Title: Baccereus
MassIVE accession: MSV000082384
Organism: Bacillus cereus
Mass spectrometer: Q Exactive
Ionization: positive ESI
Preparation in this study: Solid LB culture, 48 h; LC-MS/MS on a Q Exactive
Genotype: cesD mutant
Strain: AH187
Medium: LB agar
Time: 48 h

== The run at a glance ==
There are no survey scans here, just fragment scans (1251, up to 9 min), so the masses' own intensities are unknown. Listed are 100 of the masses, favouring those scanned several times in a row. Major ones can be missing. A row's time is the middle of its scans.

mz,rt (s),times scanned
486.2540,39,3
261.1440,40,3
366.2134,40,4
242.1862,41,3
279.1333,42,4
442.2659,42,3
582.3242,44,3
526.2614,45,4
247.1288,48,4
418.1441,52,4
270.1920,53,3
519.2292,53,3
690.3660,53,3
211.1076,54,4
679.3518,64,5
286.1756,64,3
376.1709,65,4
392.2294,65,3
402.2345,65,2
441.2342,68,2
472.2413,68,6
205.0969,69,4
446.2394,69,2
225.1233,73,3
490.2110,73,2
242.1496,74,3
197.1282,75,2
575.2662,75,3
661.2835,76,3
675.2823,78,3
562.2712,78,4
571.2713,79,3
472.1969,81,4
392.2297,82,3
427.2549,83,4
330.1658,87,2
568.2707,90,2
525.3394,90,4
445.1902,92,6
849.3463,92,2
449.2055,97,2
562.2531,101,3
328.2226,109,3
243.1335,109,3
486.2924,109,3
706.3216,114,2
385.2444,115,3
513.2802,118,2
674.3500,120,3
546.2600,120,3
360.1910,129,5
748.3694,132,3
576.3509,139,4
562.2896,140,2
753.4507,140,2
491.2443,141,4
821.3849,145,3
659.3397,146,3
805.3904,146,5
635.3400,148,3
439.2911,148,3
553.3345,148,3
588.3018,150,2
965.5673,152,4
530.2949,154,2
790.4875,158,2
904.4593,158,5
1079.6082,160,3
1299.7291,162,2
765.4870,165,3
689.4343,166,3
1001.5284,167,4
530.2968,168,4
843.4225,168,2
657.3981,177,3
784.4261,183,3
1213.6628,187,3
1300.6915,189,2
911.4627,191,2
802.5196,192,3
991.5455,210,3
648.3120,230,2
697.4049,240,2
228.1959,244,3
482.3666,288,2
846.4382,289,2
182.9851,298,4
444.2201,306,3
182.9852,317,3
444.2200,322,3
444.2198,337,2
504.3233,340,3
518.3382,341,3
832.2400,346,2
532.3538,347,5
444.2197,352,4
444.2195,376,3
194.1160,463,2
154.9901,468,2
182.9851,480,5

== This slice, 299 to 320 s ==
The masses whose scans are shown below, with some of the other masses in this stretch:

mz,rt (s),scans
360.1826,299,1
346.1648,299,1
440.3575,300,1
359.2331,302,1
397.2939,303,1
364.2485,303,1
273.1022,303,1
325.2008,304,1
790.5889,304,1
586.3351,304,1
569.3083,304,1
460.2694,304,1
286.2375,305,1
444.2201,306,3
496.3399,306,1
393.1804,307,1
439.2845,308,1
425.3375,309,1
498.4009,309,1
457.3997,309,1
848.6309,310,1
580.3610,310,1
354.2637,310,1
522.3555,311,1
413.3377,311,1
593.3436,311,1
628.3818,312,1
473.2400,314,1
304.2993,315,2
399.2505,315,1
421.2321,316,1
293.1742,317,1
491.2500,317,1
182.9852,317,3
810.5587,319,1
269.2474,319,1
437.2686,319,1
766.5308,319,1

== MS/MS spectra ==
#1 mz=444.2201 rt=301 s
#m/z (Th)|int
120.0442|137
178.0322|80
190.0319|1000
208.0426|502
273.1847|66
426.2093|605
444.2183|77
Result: Ion C25H34NO4S+, likely [M+H]+ of C25H33NO4S; structure open. Estimated probability 0.97.
Assigned peaks:
- 444.2183 C25H34NO4S+ (precursor)
- 426.2093 C25H32NO3S+
- 273.1847 C18H25O2+
- 208.0426 C10H10NO2S+
- 190.0319 C10H8NOS+
- 178.0322 C9H8NOS+
- 120.0442 C7H6NO+

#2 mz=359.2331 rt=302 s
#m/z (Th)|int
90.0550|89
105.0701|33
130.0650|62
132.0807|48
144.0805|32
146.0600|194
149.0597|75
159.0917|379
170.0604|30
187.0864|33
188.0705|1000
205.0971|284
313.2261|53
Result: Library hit: C10:0 N-Acyl Tryptophan; C21H30N2O3; [M+H]+; CCCCCCCCCC(=O)NC(Cc1c[nH]c2ccccc12)C(=O)O.
Assigned peaks:
- 313.2261 C20H29N2O+
- 205.0971 C11H13N2O2+ from *NC(Cc1c[nH]c2ccccc12)C(=O)O
- 188.0705 C11H10NO2+ from *C(Cc1c[nH]c2ccccc12)C(=O)O
- 187.0864 C11H11N2O+
- 170.0604 C11H8NO+
- 159.0917 C10H11N2+ tryptophan immonium
- 146.0600 C9H8NO+
- 144.0805 C10H10N+
- 132.0807 C9H10N+ from *Cc1c[nH]c2ccccc12
- 130.0650 C9H8N+ indolylmethyl (quinolinium)

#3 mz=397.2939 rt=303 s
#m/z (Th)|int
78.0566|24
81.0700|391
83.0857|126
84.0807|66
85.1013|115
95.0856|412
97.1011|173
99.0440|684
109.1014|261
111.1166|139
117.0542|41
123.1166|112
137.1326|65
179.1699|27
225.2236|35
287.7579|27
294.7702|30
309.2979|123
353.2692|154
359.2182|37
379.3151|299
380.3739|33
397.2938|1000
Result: Tentative composition C23H41O5+. Estimated probability 0.72.
Assigned peaks:
- 397.2938 C23H41O5+ (precursor)
- 353.2692 C21H37O4+
- 137.1326 C10H17+
- 123.1166 C9H15+
- 117.0542 C5H9O3+
- 111.1166 C8H15+
- 109.1014 C8H13+
- 99.0440 C5H7O2+
- 97.1011 C7H13+
- 95.0856 C7H11+
- 85.1013 C6H13+
- 83.0857 C6H11+
- 81.0700 C6H9+

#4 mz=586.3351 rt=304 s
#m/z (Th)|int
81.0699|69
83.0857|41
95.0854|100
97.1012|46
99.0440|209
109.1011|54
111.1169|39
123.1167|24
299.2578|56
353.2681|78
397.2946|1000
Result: Tentative composition C26H53NO11P+.
Assigned peaks:
- 397.2946 C23H41O5+
- 353.2681 C21H37O4+
- 299.2578 C18H35O3+
- 109.1011 C8H13+
- 99.0440 C5H7O2+
- 97.1012 C7H13+
- 95.0854 C7H11+
- 83.0857 C6H11+
- 81.0699 C6H9+

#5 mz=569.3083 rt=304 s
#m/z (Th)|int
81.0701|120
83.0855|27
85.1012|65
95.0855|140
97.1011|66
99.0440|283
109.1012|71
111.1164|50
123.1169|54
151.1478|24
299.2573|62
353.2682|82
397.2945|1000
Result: Tentative composition C26H50O11P+.
Assigned peaks:
- 397.2945 C23H41O5+
- 353.2682 C21H37O4+
- 299.2573 C18H35O3+
- 123.1169 C9H15+
- 111.1164 C8H15+
- 109.1012 C8H13+
- 99.0440 C5H7O2+
- 97.1011 C7H13+
- 95.0855 C7H11+
- 85.1012 C6H13+
- 81.0701 C6H9+

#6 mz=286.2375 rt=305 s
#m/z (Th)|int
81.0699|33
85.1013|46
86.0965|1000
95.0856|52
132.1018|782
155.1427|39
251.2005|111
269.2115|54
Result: The ion is C16H32NO3+. Estimated probability 1.00. Likely class: Carboxylic acids and derivatives.
Assigned peaks:
- 269.2115 C16H29O3+
- 251.2005 C16H27O2+
- 132.1018 C6H14NO2+
- 95.0856 C7H11+
- 86.0965 C5H12N+
- 85.1013 C6H13+

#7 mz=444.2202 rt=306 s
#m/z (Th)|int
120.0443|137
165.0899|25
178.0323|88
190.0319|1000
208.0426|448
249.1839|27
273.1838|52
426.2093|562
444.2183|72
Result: Ion C25H34NO4S+, likely [M+H]+ of C25H33NO4S; structure open. Estimated probability 0.97.
Assigned peaks:
- 444.2183 C25H34NO4S+ (precursor)
- 426.2093 C25H32NO3S+
- 273.1838 C18H25O2+
- 208.0426 C10H10NO2S+
- 190.0319 C10H8NOS+
- 178.0323 C9H8NOS+
- 120.0443 C7H6NO+

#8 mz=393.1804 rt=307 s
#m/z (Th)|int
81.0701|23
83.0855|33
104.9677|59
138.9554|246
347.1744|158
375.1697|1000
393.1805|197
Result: Precursor loses H2O to 375.1697, CH2O2 to 347.1744. No confident formula. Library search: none.

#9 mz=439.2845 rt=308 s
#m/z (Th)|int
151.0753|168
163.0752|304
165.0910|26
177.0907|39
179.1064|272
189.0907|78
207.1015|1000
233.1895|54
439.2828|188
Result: Level 4: C28H38O4 | [M+H]+.
Assigned peaks:
- 439.2828 C28H39O4+ (precursor)
- 233.1895 C16H25O+
- 207.1015 C12H15O3+
- 189.0907 C12H13O2+
- 179.1064 C11H15O2+
- 163.0752 C10H11O2+
- 151.0753 C9H11O2+

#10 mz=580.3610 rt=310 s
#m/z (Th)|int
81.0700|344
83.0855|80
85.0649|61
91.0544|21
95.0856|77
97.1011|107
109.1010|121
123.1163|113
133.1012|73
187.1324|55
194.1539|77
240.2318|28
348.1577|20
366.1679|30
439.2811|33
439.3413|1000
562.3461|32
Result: Tentative composition C28H55NO9P+. Estimated probability 0.79.
Assigned peaks:
- 439.3413 C26H47O5+
- 194.1539 C12H20NO+
- 187.1324 C10H19O3+
- 133.1012 C10H13+
- 123.1163 C9H15+
- 109.1010 C8H13+
- 97.1011 C7H13+
- 95.0856 C7H11+
- 85.0649 C5H9O+
- 83.0855 C6H11+
- 81.0700 C6H9+

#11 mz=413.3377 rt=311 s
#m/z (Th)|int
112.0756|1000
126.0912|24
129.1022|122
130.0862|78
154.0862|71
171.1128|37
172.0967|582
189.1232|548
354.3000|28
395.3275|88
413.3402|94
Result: Ion C23H45N2O4+, likely [M+H]+ of C23H44N2O4; structure open. Estimated probability 0.95. Likely class: Carboxylic acids and derivatives.
Assigned peaks:
- 413.3402 C23H45N2O4+ (precursor)
- 395.3275 C23H43N2O3+
- 189.1232 C8H17N2O3+
- 172.0967 C8H14NO3+
- 154.0862 C8H12NO2+
- 130.0862 C6H12NO2+
- 129.1022 C6H13N2O+
- 112.0756 C6H10NO+
Candidates for C23H44N2O4 [M+H]+, with the chance of each:
- 0.13 CCCCCCCCCCCCCCC(=O)NCCCCC(NC(C)=O)C(=O)O (in silico)
- 0.87 something else

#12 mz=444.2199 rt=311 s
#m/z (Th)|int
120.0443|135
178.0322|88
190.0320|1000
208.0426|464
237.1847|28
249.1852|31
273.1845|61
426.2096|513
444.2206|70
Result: Ion C25H34NO4S+, likely [M+H]+ of C25H33NO4S; structure open. Estimated probability 0.97.
Assigned peaks:
- 444.2206 C25H34NO4S+ (precursor)
- 426.2096 C25H32NO3S+
- 273.1845 C18H25O2+
- 208.0426 C10H10NO2S+
- 190.0320 C10H8NOS+
- 178.0322 C9H8NOS+
- 120.0443 C7H6NO+

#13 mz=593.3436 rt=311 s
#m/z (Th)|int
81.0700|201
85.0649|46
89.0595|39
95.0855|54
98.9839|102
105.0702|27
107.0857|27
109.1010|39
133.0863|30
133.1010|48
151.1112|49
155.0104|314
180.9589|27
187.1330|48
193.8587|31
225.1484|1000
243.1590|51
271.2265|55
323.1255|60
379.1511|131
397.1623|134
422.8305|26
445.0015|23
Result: Low-mass fragments fit 95.0855 C7H11+, 81.0700 C6H9+. Formula candidates: C29H54O10P+, score 0.16. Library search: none.

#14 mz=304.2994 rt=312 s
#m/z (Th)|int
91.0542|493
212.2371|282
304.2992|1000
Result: The ion is C21H38N+. Estimated probability 1.00. Likely class: Benzene and substituted derivatives.
Assigned peaks:
- 304.2992 C21H38N+ (precursor)
- 212.2371 C14H30N+
- 91.0542 C7H7+

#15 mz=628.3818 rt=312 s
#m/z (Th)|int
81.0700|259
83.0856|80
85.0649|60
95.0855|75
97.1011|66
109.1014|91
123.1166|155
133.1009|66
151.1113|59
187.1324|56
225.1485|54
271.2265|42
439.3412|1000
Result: Low-mass fragments fit 133.1009 C10H13+, 123.1166 C9H15+, 109.1014 C8H13+, 97.1011 C7H13+, 95.0855 C7H11+, 85.0649 C5H9O+, 83.0856 C6H11+, 81.0700 C6H9+. Formula candidates: C29H59NO11P+, score 0.40; C34H55NNaO8+, score 0.09. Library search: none.

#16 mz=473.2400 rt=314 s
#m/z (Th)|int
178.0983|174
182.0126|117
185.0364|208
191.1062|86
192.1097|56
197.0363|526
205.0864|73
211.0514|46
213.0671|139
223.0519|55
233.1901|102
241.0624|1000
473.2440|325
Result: Formula candidates: C22H38N2O7P+, score 0.09. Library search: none.

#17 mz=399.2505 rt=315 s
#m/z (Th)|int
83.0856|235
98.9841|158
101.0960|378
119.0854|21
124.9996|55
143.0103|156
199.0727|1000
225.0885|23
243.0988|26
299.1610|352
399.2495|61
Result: [M+H]+ of Tri(butoxyethyl)phosphate (C18H39O7P); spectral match. CCCCOCCOP(=O)(OCCOCCCC)OCCOCCCC. Compound class: Organic acids and derivatives / Organic phosphoric acids and derivatives.
Assigned peaks:
- 399.2495 C18H40O7P+ (precursor)
- 299.1610 C12H28O6P+ from *OP(=O)(OCCOCCCC)OCCOCCCC
- 243.0988 C8H20O6P+
- 225.0885 C8H18O5P+
- 199.0727 C6H16O5P+
- 143.0103 C2H8O5P+
- 124.9996 C2H6O4P+
- 101.0960 C6H13O+ from *CCOCCCC
- 98.9841 H4O4P+
- 83.0856 C6H11+

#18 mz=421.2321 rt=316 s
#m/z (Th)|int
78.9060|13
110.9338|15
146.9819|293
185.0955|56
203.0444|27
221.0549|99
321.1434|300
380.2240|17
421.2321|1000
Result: Comes out with scan 17, and together they fit one molecule, C18H39O7P, as [M+H]+ there and [M+Na]+ here. That would make the ion C18H39NaO7P+.
Assigned peaks:
- 421.2321 C18H39NaO7P+ (precursor)
- 321.1434 C12H27NaO6P+
- 221.0549 C6H15NaO5P+
- 203.0444 C6H13NaO4P+
- 185.0955 C13H13O+
- 146.9819 C2H5NaO4P+
Candidates for C18H39O7P [M+Na]+, with the chance of each:
- 0.17 Tri(butoxyethyl)phosphate, CCCCOCCOP(=O)(OCCOCCCC)OCCOCCCC
- 0.83 something else

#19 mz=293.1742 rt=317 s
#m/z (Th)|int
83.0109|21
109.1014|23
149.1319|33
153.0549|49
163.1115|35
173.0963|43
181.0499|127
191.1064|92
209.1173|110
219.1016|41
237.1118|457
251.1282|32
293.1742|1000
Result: Ion C17H25O4+, likely [M+H]+ of C17H24O4; structure open. Estimated probability 0.81.
Assigned peaks:
- 293.1742 C17H25O4+ (precursor)
- 251.1282 C14H19O4+
- 237.1118 C13H17O4+
- 219.1016 C13H15O3+
- 209.1173 C12H17O3+
- 191.1064 C12H15O2+
- 181.0499 C9H9O4+
- 173.0963 C12H13O+
- 163.1115 C11H15O+
- 153.0549 C8H9O3+
- 149.1319 C11H17+
- 109.1014 C8H13+

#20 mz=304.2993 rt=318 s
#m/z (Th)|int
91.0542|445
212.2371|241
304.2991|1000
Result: Benzododecinium, CCCCCCCCCCCC[N+](C)(C)Cc1ccccc1 or a close isomer (C21H38N, [M]+). Estimated probability 0.96. Likely class: Benzene and substituted derivatives.
Assigned peaks:
- 304.2991 C21H38N+ (precursor)
- 212.2371 C14H30N+
- 91.0542 C7H7+
Candidates for C21H38N [M]+, with the chance of each:
- 0.49 Benzododecinium, CCCCCCCCCCCC[N+](C)(C)Cc1ccccc1
- 0.51 something else

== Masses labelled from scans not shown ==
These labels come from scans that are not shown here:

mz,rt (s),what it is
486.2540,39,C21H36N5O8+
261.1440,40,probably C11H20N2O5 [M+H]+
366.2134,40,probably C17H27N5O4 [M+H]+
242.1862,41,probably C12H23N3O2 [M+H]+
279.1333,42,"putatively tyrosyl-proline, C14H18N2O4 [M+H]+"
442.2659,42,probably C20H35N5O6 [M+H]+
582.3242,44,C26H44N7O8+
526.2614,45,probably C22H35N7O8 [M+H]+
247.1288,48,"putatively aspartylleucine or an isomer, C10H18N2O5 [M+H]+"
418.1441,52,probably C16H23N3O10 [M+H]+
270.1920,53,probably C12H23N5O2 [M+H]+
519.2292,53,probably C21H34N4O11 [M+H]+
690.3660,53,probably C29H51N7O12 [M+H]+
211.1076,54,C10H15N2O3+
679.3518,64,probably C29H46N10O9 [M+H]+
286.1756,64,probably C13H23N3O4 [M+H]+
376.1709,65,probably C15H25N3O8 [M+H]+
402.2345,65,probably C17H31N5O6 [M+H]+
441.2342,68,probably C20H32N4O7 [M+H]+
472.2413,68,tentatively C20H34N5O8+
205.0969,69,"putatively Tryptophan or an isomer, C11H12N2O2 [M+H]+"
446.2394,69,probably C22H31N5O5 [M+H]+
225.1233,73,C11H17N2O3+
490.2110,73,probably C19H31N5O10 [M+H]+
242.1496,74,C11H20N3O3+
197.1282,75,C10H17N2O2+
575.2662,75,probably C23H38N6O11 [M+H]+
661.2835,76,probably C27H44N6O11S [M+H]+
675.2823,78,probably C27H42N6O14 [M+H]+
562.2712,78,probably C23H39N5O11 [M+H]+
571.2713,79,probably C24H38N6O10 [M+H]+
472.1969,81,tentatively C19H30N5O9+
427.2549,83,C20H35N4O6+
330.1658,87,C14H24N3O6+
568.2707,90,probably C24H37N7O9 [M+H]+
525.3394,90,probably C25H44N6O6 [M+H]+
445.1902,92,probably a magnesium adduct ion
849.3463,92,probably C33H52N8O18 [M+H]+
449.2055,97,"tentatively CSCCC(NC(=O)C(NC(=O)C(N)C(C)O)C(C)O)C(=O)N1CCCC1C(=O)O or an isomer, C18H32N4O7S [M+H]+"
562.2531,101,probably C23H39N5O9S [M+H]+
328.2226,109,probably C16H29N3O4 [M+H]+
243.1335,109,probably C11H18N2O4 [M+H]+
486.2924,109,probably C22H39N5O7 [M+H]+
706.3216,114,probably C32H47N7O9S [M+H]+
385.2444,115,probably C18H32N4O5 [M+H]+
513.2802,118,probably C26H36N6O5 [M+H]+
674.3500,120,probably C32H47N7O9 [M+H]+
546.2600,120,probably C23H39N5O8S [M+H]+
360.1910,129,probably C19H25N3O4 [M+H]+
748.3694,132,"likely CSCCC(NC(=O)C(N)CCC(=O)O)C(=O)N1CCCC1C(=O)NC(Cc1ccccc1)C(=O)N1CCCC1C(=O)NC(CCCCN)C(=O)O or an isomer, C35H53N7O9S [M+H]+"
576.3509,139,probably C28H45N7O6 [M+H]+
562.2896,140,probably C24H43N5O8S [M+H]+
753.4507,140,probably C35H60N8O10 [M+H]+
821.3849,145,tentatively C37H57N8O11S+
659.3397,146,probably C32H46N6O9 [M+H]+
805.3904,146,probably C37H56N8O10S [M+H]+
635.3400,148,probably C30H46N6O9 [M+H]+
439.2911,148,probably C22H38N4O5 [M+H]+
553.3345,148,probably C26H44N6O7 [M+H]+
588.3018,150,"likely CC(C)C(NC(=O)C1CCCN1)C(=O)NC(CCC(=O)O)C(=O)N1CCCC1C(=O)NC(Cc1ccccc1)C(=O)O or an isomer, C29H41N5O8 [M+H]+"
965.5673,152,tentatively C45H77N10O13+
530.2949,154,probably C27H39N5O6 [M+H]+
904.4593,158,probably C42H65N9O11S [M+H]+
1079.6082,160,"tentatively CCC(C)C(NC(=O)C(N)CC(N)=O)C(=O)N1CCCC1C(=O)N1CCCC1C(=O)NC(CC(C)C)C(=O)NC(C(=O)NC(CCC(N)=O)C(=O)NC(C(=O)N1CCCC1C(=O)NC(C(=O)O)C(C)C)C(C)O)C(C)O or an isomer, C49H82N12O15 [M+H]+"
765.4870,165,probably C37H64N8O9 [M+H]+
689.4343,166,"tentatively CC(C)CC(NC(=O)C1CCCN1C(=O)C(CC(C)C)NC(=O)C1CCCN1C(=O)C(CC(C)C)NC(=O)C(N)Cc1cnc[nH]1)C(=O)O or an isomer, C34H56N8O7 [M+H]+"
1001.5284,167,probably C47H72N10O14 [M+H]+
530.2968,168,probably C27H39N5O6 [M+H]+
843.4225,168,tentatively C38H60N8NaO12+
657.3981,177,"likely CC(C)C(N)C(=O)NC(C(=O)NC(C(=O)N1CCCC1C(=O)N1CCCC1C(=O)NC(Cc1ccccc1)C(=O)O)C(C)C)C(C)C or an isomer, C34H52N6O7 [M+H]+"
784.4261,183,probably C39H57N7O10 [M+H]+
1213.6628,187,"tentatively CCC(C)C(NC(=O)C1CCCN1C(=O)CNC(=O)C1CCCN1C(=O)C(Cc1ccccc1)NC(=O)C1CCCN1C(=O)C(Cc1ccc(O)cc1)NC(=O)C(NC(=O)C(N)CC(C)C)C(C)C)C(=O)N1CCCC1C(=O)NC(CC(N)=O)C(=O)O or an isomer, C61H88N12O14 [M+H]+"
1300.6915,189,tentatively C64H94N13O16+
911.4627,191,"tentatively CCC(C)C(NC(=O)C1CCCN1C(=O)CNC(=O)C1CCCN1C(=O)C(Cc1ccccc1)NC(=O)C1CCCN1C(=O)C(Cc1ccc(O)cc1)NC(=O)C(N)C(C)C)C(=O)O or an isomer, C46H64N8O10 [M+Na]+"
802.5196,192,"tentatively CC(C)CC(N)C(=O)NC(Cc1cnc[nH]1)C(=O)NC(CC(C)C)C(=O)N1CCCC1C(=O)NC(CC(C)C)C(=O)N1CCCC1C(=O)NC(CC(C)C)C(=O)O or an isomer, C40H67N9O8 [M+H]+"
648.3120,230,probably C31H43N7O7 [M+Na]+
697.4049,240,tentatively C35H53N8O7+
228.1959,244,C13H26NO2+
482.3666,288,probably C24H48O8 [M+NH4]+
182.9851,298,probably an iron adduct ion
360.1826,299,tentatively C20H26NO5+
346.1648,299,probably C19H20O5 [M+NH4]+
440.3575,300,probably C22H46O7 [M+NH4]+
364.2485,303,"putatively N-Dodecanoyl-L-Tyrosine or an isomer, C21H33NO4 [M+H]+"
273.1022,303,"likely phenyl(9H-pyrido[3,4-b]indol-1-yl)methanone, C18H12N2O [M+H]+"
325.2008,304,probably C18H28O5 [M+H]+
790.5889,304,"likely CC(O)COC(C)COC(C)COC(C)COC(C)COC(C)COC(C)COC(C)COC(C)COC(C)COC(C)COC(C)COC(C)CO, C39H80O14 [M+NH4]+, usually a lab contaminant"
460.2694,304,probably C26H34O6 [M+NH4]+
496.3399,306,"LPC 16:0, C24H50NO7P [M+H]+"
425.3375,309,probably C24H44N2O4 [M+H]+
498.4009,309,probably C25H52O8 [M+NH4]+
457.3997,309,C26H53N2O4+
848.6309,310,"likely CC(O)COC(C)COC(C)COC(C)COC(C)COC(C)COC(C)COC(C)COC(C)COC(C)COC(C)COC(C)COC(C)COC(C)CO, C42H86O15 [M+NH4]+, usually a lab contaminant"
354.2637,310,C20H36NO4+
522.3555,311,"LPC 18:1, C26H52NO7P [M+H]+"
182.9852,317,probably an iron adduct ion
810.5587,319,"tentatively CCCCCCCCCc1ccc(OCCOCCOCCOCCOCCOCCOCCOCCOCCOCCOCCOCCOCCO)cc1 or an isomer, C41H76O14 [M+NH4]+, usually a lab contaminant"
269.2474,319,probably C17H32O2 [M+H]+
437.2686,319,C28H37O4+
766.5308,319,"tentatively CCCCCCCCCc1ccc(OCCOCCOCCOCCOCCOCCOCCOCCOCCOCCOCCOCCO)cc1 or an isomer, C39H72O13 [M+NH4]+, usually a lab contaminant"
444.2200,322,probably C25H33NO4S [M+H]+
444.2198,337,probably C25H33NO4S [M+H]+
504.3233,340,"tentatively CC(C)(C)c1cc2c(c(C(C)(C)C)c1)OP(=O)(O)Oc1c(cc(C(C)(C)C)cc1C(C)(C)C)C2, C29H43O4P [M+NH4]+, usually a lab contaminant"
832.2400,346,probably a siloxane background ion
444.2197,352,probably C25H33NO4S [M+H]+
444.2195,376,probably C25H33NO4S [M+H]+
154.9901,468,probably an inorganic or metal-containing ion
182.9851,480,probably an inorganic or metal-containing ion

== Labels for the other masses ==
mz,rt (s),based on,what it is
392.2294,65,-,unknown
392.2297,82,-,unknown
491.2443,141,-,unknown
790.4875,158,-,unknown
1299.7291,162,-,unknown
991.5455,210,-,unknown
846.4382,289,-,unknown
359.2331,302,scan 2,"putatively C10:0 N-Acyl Tryptophan, C21H30N2O3 [M+H]+"
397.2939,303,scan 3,tentatively C23H41O5+
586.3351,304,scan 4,tentatively C26H53NO11P+
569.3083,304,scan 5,tentatively C26H50O11P+
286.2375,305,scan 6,C16H32NO3+
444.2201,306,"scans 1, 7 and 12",probably C25H33NO4S [M+H]+
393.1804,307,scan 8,unknown
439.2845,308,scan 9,probably C28H38O4 [M+H]+
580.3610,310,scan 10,tentatively C28H55NO9P+
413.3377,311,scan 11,probably C23H44N2O4 [M+H]+
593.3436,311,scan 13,unknown
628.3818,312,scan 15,unknown
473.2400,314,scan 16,unknown
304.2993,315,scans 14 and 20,"Benzododecinium or an isomer, C21H38N [M]+, usually a lab contaminant"
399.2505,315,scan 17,"putatively Tri(butoxyethyl)phosphate, C18H39O7P [M+H]+, usually a lab contaminant"
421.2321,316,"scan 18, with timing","probably [M+Na]+ of the molecule that gives 399.2505 (putatively Tri(butoxyethyl)phosphate), usually a lab contaminant"
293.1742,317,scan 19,probably C17H24O4 [M+H]+
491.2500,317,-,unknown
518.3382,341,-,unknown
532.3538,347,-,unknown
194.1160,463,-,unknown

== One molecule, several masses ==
- At 315 s, 2 masses probably come from one molecule, putatively Tri(butoxyethyl)phosphate (C18H39O7P), usually a lab contaminant: 399.2505 [M+H]+ and 421.2321 [M+Na]+.